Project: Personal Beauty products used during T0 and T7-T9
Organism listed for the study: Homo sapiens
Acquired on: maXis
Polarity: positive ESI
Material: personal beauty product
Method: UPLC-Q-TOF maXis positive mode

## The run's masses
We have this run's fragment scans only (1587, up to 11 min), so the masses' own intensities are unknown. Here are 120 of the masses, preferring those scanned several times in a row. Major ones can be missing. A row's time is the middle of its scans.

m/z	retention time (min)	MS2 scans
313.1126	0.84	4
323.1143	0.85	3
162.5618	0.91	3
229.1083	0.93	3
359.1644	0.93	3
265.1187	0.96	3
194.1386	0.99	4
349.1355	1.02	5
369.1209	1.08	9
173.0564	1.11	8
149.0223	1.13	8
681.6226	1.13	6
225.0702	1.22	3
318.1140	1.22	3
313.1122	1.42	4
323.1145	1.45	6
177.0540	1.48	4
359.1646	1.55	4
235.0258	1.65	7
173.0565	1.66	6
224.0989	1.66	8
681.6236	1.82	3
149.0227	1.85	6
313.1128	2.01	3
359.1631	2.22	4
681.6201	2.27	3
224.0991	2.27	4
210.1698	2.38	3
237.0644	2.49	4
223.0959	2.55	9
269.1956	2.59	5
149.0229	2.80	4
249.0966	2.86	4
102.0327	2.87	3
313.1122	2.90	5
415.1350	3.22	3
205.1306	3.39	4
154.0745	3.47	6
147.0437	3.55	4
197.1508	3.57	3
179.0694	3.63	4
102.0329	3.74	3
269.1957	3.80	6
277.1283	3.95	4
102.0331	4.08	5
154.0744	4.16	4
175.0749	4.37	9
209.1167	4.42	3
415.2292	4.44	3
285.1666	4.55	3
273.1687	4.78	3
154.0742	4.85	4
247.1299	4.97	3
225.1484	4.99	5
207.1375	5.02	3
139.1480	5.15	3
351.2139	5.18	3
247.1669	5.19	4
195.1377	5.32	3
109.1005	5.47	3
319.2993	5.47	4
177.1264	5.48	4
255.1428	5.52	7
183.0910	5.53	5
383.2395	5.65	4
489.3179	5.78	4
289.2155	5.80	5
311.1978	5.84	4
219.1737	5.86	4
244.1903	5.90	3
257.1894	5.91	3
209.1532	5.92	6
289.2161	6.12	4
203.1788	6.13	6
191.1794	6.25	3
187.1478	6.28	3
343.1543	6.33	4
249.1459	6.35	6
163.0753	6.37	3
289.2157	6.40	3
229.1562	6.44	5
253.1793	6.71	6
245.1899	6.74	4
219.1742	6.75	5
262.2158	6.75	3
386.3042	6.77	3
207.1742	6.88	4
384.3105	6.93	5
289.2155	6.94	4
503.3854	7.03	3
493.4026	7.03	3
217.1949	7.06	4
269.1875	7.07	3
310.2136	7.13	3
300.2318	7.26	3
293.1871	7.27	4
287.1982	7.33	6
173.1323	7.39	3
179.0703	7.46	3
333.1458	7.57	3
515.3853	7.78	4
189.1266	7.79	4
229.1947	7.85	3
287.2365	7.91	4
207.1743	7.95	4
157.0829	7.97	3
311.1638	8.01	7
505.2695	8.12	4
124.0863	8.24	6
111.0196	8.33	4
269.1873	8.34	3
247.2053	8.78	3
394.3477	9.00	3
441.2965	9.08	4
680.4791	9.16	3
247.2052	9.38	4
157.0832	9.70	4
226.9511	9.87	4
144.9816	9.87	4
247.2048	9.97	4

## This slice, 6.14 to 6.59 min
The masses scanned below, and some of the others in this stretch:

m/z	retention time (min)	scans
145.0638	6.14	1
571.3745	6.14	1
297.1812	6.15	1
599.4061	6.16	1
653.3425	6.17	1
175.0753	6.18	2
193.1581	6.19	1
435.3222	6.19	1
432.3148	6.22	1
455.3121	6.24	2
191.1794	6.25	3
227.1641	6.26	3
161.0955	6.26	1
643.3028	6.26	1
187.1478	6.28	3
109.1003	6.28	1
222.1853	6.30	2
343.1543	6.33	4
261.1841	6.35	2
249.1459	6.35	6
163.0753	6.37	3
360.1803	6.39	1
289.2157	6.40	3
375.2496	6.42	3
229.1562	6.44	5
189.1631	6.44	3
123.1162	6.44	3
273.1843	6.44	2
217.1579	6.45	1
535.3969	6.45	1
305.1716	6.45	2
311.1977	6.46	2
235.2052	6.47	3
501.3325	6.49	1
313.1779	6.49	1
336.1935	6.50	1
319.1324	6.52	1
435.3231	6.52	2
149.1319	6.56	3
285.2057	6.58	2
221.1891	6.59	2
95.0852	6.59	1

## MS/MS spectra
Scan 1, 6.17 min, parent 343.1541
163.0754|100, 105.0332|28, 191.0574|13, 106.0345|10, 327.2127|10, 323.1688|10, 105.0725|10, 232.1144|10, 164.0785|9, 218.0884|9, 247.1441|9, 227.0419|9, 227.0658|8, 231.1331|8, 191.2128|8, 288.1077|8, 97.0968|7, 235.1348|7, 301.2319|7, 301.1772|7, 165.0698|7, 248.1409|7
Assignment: Likely Di(propylene glycol) dibenzoate, CC(COCC(C)OC(=O)c1ccccc1)OC(=O)c1ccccc1 or a close isomer (C20H22O5, [M+H]+).
Annotated peaks:
- 105.0332 = C7H5O+
- 163.0754 = C10H11O2+
- 165.0698 = C13H9+
Structure candidates for C20H22O5 [M+H]+, most likely first:
- Di(propylene glycol) dibenzoate, CC(COCC(C)OC(=O)c1ccccc1)OC(=O)c1ccccc1, p=0.43
- 3-(3-benzoyloxypropoxy)propyl benzoate, O=C(OCCCOCCCOC(=O)c1ccccc1)c1ccccc1, p=0.07
- 2-(2-benzoyloxypropoxy)propyl benzoate, CC(COC(=O)c1ccccc1)OCC(C)OC(=O)c1ccccc1, p=0.06
- something else, p=0.44

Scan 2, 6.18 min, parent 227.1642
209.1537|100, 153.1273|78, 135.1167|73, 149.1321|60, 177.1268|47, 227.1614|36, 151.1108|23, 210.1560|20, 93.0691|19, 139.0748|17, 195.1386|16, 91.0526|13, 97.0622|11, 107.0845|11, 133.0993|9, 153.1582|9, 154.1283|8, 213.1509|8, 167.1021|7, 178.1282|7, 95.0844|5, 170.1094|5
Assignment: Tentatively Methyl dihydrojasmonate, CCCCCC1C(=O)CCC1CC(=O)OC or a related isomer (C13H22O3, [M+H]+).
Annotated peaks:
- 93.0691 = C7H9+
- 95.0844 = C7H11+
- 107.0845 = C8H11+
- 135.1167 = C10H15+ (C3H8O3 lost)
- 139.0748 = C8H11O2+ (C5H12O lost)
- 149.1321 = C11H17+ (C2H6O3 lost)
- 151.1108 = C10H15O+ (C3H8O2 lost)
- 153.1273 = C10H17O+ (C3H6O2 lost)
- 177.1268 = C12H17O+
- 195.1386 = C12H19O2+ (CH4O lost)
- 209.1537 = C13H21O2+ (H2O lost)
- 227.1614 = C13H23O3+ precursor

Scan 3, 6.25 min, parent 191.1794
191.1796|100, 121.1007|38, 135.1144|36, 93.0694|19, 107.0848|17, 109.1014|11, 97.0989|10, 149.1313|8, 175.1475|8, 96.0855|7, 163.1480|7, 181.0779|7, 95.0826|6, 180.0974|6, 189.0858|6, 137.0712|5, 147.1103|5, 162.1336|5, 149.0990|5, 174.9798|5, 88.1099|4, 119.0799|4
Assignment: The ion is C14H23+.

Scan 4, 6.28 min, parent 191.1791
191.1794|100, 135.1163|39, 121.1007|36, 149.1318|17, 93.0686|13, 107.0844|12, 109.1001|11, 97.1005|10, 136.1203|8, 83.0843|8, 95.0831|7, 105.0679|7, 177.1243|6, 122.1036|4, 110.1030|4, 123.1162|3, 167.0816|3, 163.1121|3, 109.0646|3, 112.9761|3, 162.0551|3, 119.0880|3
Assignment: The ion is C14H23+.
Annotated peaks:
- 83.0843 = C6H11+
- 93.0686 = C7H9+ (C7H14 lost)
- 97.1005 = C7H13+ (C7H10 lost)
- 107.0844 = C8H11+ (C6H12 lost)
- 109.1001 = C8H13+ (C6H10 lost)
- 121.1007 = C9H13+ (C5H10 lost)
- 123.1162 = C9H15+ (C5H8 lost)
- 135.1163 = C10H15+ (C4H8 lost)
- 149.1318 = C11H17+ (C3H6 lost)
- 191.1794 = C14H23+ precursor

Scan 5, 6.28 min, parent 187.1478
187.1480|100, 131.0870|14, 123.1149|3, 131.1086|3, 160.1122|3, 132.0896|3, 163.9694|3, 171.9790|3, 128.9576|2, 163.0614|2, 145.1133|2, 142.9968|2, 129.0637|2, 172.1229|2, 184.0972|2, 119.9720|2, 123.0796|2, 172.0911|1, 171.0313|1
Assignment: Unknown.

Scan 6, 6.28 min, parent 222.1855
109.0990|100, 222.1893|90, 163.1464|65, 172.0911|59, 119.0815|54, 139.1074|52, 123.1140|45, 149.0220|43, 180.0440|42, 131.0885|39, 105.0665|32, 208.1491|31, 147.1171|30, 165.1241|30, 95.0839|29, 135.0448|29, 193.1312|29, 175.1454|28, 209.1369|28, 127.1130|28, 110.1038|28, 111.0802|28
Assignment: Fragments with one fitting formula: 147.1171 C11H15+, 127.1130 C8H15O+.

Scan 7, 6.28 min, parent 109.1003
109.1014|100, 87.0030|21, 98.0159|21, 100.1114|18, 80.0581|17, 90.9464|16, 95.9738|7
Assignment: Tentative composition C8H13+. Possibly formed in the source.

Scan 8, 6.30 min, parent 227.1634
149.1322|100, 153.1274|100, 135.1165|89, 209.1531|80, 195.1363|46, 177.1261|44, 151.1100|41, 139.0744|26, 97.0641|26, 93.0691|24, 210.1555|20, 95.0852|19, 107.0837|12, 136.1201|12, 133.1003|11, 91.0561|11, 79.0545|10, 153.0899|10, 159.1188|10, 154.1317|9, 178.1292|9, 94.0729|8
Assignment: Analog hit: Methyl jasmonate | CCC=CCC1C(=O)CCC1CC(=O)OC | [M+H]+ | delta +2.0157 | +H2. Ion C13H23O3+, neutral C13H22O3. The scaffold is a hypothesis.
Annotated peaks:
- 93.0691 = C7H9+
- 95.0852 = C7H11+
- 97.0641 = C6H9O+
- 133.1003 = C10H13+
- 135.1165 = C10H15+ (C3H8O3 lost)
- 139.0744 = C8H11O2+ (C5H12O lost)
- 149.1322 = C11H17+ (C2H6O3 lost)
- 153.0899 = C9H13O2+ (C4H10O lost)
- 153.1274 = C10H17O+ (C3H6O2 lost)
- 177.1261 = C12H17O+
- 195.1363 = C12H19O2+ (CH4O lost)
- 209.1531 = C13H21O2+ (H2O lost)

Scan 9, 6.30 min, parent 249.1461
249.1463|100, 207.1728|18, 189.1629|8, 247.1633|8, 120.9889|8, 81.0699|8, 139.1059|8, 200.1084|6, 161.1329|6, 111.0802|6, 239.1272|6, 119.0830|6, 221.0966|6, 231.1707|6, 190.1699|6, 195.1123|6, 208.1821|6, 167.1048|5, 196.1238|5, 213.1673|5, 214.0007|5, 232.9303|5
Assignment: The ion is C13H22NaO3+. This ion alone may not settle the call.

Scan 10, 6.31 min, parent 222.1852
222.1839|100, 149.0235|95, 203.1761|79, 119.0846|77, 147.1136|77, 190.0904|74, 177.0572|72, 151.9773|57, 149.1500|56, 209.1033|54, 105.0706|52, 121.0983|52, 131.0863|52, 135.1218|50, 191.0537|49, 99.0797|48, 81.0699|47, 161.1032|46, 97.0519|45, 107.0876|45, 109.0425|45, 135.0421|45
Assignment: Tentative composition C14H24NO+. Much of the strong signal is not assigned to this ion.

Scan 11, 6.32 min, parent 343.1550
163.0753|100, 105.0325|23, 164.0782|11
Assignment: Tentatively Di(propylene glycol) dibenzoate, CC(COCC(C)OC(=O)c1ccccc1)OC(=O)c1ccccc1 (C20H22O5, [M+H]+). This scan alone may not settle the call.
Annotated peaks:
- 105.0325 = C7H5O+
- 163.0753 = C10H11O2+
Structure candidates for C20H22O5 [M+H]+, most likely first:
- Di(propylene glycol) dibenzoate, CC(COCC(C)OC(=O)c1ccccc1)OC(=O)c1ccccc1, p=0.65
- 3-(3-benzoyloxypropoxy)propyl benzoate, O=C(OCCCOCCCOC(=O)c1ccccc1)c1ccccc1, p=0.03
- something else, p=0.32

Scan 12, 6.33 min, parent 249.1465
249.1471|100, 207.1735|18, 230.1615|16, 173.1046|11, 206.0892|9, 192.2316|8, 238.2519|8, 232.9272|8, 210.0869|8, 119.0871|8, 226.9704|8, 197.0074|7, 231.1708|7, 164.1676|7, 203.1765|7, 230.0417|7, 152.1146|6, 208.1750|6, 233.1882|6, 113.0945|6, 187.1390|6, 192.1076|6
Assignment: Tentative composition C15H21O3+. The call may need more than this one scan.

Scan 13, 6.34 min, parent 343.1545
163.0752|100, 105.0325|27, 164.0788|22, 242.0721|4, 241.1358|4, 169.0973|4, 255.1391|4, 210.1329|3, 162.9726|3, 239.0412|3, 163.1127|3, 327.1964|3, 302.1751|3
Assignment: Tentatively Di(propylene glycol) dibenzoate, CC(COCC(C)OC(=O)c1ccccc1)OC(=O)c1ccccc1 (C20H22O5, [M+H]+). This scan alone may not settle the call.
Annotated peaks:
- 105.0325 = C7H5O+
- 163.0752 = C10H11O2+
Structure candidates for C20H22O5 [M+H]+, most likely first:
- Di(propylene glycol) dibenzoate, CC(COCC(C)OC(=O)c1ccccc1)OC(=O)c1ccccc1, p=0.65
- 3-(3-benzoyloxypropoxy)propyl benzoate, O=C(OCCCOCCCOC(=O)c1ccccc1)c1ccccc1, p=0.03
- something else, p=0.32

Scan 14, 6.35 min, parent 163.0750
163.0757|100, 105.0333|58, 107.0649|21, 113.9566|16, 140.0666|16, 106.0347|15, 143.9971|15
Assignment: Likely formula C10H10O2 ([M+H]+, ion C10H11O2+).

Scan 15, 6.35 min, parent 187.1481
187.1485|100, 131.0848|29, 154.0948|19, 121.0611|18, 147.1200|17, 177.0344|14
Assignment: Tentative composition C14H19+.

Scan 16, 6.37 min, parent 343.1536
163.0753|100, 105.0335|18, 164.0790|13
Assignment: [M+H]+ of C20H22O5, probably Di(propylene glycol) dibenzoate, CC(COCC(C)OC(=O)c1ccccc1)OC(=O)c1ccccc1. This scan alone may not settle the call.
Annotated peaks:
- 105.0335 = C7H5O+ benzoyl
- 163.0753 = C10H11O2+ (piece *CC(C)OC(=O)c1ccccc1)
Structure candidates for C20H22O5 [M+H]+, most likely first:
- Di(propylene glycol) dibenzoate, CC(COCC(C)OC(=O)c1ccccc1)OC(=O)c1ccccc1, p=0.78
- something else, p=0.22

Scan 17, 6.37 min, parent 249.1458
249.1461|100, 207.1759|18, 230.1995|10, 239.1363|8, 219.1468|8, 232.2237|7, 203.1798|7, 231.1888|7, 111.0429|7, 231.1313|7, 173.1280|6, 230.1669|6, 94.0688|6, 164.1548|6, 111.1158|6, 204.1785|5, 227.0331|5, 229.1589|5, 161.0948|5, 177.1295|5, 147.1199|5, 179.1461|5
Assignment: Fragments with one fitting formula: 111.1158 C8H15+.

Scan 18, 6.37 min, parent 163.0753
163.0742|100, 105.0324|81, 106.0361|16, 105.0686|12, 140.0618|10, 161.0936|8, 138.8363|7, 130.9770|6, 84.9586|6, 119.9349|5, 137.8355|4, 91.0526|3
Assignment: Likely formula C10H10O2 ([M+H]+, ion C10H11O2+).
Annotated peaks:
- 105.0324 = C7H5O+ (C3H6O lost)
- 105.0686 = C8H9+ (C2H2O2 lost)
- 163.0742 = C10H11O2+ precursor

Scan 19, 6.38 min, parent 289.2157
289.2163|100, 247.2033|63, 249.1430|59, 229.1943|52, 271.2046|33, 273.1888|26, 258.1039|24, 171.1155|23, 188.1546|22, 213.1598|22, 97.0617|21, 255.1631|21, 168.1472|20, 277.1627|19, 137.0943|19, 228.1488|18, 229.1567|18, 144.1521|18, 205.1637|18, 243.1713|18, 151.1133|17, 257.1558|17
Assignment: Tentative composition C19H29O2+. Much of the strong signal is not assigned to this ion.

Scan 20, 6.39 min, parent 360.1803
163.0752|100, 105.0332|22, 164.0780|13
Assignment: This mass peaks at the same time as that of scan 1, and together they fit one molecule, C20H22O5, as [M+H]+ there and [M+NH4]+ here. Tentatively Di(propylene glycol) dibenzoate, CC(COCC(C)OC(=O)c1ccccc1)OC(=O)c1ccccc1 (C20H22O5, [M+NH4]+). Class: Benzene and substituted derivatives.
Annotated peaks:
- 105.0332 = C7H5O+
- 163.0752 = C10H11O2+
Structure candidates for C20H22O5 [M+NH4]+, most likely first:
- Di(propylene glycol) dibenzoate, CC(COCC(C)OC(=O)c1ccccc1)OC(=O)c1ccccc1, p=0.61
- 2-(2-benzoyloxypropoxy)propyl benzoate, CC(COC(=O)c1ccccc1)OCC(C)OC(=O)c1ccccc1, p=0.14
- 2-(1-benzoyloxypropan-2-yloxy)propyl benzoate, CC(COC(=O)c1ccccc1)OC(C)COC(=O)c1ccccc1, p=0.06
- 3-(3-benzoyloxypropoxy)propyl benzoate, O=C(OCCCOCCCOC(=O)c1ccccc1)c1ccccc1, p=0.04
- something else, p=0.15

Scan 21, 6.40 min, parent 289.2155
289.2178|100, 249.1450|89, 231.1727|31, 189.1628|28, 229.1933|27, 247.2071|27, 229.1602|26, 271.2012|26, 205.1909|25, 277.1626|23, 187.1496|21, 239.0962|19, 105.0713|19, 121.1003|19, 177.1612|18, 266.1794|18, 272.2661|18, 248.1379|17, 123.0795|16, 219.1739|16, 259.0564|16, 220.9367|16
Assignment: Tentative composition C19H29O2+. This scan alone may not settle the call. Much of the strong signal is not assigned to this ion.

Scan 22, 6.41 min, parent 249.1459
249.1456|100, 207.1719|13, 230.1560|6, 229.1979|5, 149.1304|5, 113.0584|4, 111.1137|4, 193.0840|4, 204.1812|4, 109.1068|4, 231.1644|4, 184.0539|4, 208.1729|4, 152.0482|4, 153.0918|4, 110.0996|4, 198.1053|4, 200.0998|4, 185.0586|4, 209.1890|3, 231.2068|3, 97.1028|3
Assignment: Mass differences fit C4H8 to 193.0840.

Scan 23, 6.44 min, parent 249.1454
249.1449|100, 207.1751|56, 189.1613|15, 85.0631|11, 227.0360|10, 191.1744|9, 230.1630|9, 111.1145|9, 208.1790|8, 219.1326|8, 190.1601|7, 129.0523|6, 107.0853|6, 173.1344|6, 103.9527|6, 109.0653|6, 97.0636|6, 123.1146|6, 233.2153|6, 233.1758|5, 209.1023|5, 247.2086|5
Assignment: Fragments with one fitting formula: 107.0853 C8H11+.

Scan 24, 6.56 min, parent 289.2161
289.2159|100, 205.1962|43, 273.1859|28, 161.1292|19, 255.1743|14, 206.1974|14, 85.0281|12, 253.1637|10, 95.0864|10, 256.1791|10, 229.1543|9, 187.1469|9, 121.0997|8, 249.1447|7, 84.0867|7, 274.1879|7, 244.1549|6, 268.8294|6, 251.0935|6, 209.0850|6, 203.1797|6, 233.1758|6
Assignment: Tentative composition C19H29O2+.

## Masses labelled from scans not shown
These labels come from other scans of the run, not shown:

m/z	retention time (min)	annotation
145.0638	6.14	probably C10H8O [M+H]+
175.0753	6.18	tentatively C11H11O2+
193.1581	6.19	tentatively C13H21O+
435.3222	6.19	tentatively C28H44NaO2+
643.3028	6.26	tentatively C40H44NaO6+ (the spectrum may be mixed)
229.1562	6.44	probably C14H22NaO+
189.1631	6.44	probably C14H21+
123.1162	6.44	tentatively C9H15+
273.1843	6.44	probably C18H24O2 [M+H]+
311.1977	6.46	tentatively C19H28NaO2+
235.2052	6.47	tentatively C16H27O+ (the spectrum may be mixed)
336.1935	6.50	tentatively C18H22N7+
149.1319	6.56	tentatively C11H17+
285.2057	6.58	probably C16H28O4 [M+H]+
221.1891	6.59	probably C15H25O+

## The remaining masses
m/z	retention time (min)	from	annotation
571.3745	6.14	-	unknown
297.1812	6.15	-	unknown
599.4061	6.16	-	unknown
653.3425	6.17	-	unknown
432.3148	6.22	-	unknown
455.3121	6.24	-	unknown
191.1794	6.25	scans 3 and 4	probably C14H23+
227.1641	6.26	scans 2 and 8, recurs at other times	tentatively Methyl dihydrojasmonate or an isomer, C13H22O3 [M+H]+ (perhaps background, or a peak's tail)
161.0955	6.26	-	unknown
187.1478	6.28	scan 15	tentatively C14H19+
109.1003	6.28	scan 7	tentatively C8H13+
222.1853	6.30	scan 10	tentatively C14H24NO+ (the spectrum may be mixed)
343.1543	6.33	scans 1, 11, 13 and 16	likely Di(propylene glycol) dibenzoate or an isomer, C20H22O5 [M+H]+, usually a lab contaminant
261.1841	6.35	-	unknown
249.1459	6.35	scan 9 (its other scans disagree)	probably C13H22NaO3+
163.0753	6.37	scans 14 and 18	probably C10H10O2 [M+H]+
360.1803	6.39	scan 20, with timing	probably [M+NH4]+ of the molecule that gives 343.1543 (likely Di(propylene glycol) dibenzoate or an isomer), usually a lab contaminant
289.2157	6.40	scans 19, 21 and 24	tentatively C19H29O2+ (the spectrum may be mixed)
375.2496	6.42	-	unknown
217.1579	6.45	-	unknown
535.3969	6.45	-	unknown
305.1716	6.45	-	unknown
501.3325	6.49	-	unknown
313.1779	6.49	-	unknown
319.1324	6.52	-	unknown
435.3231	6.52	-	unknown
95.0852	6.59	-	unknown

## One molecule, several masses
- At 6.33 min, 2 masses probably come from one molecule, likely Di(propylene glycol) dibenzoate or an isomer (C20H22O5), usually a lab contaminant: 343.1543 [M+H]+ and 360.1803 [M+NH4]+.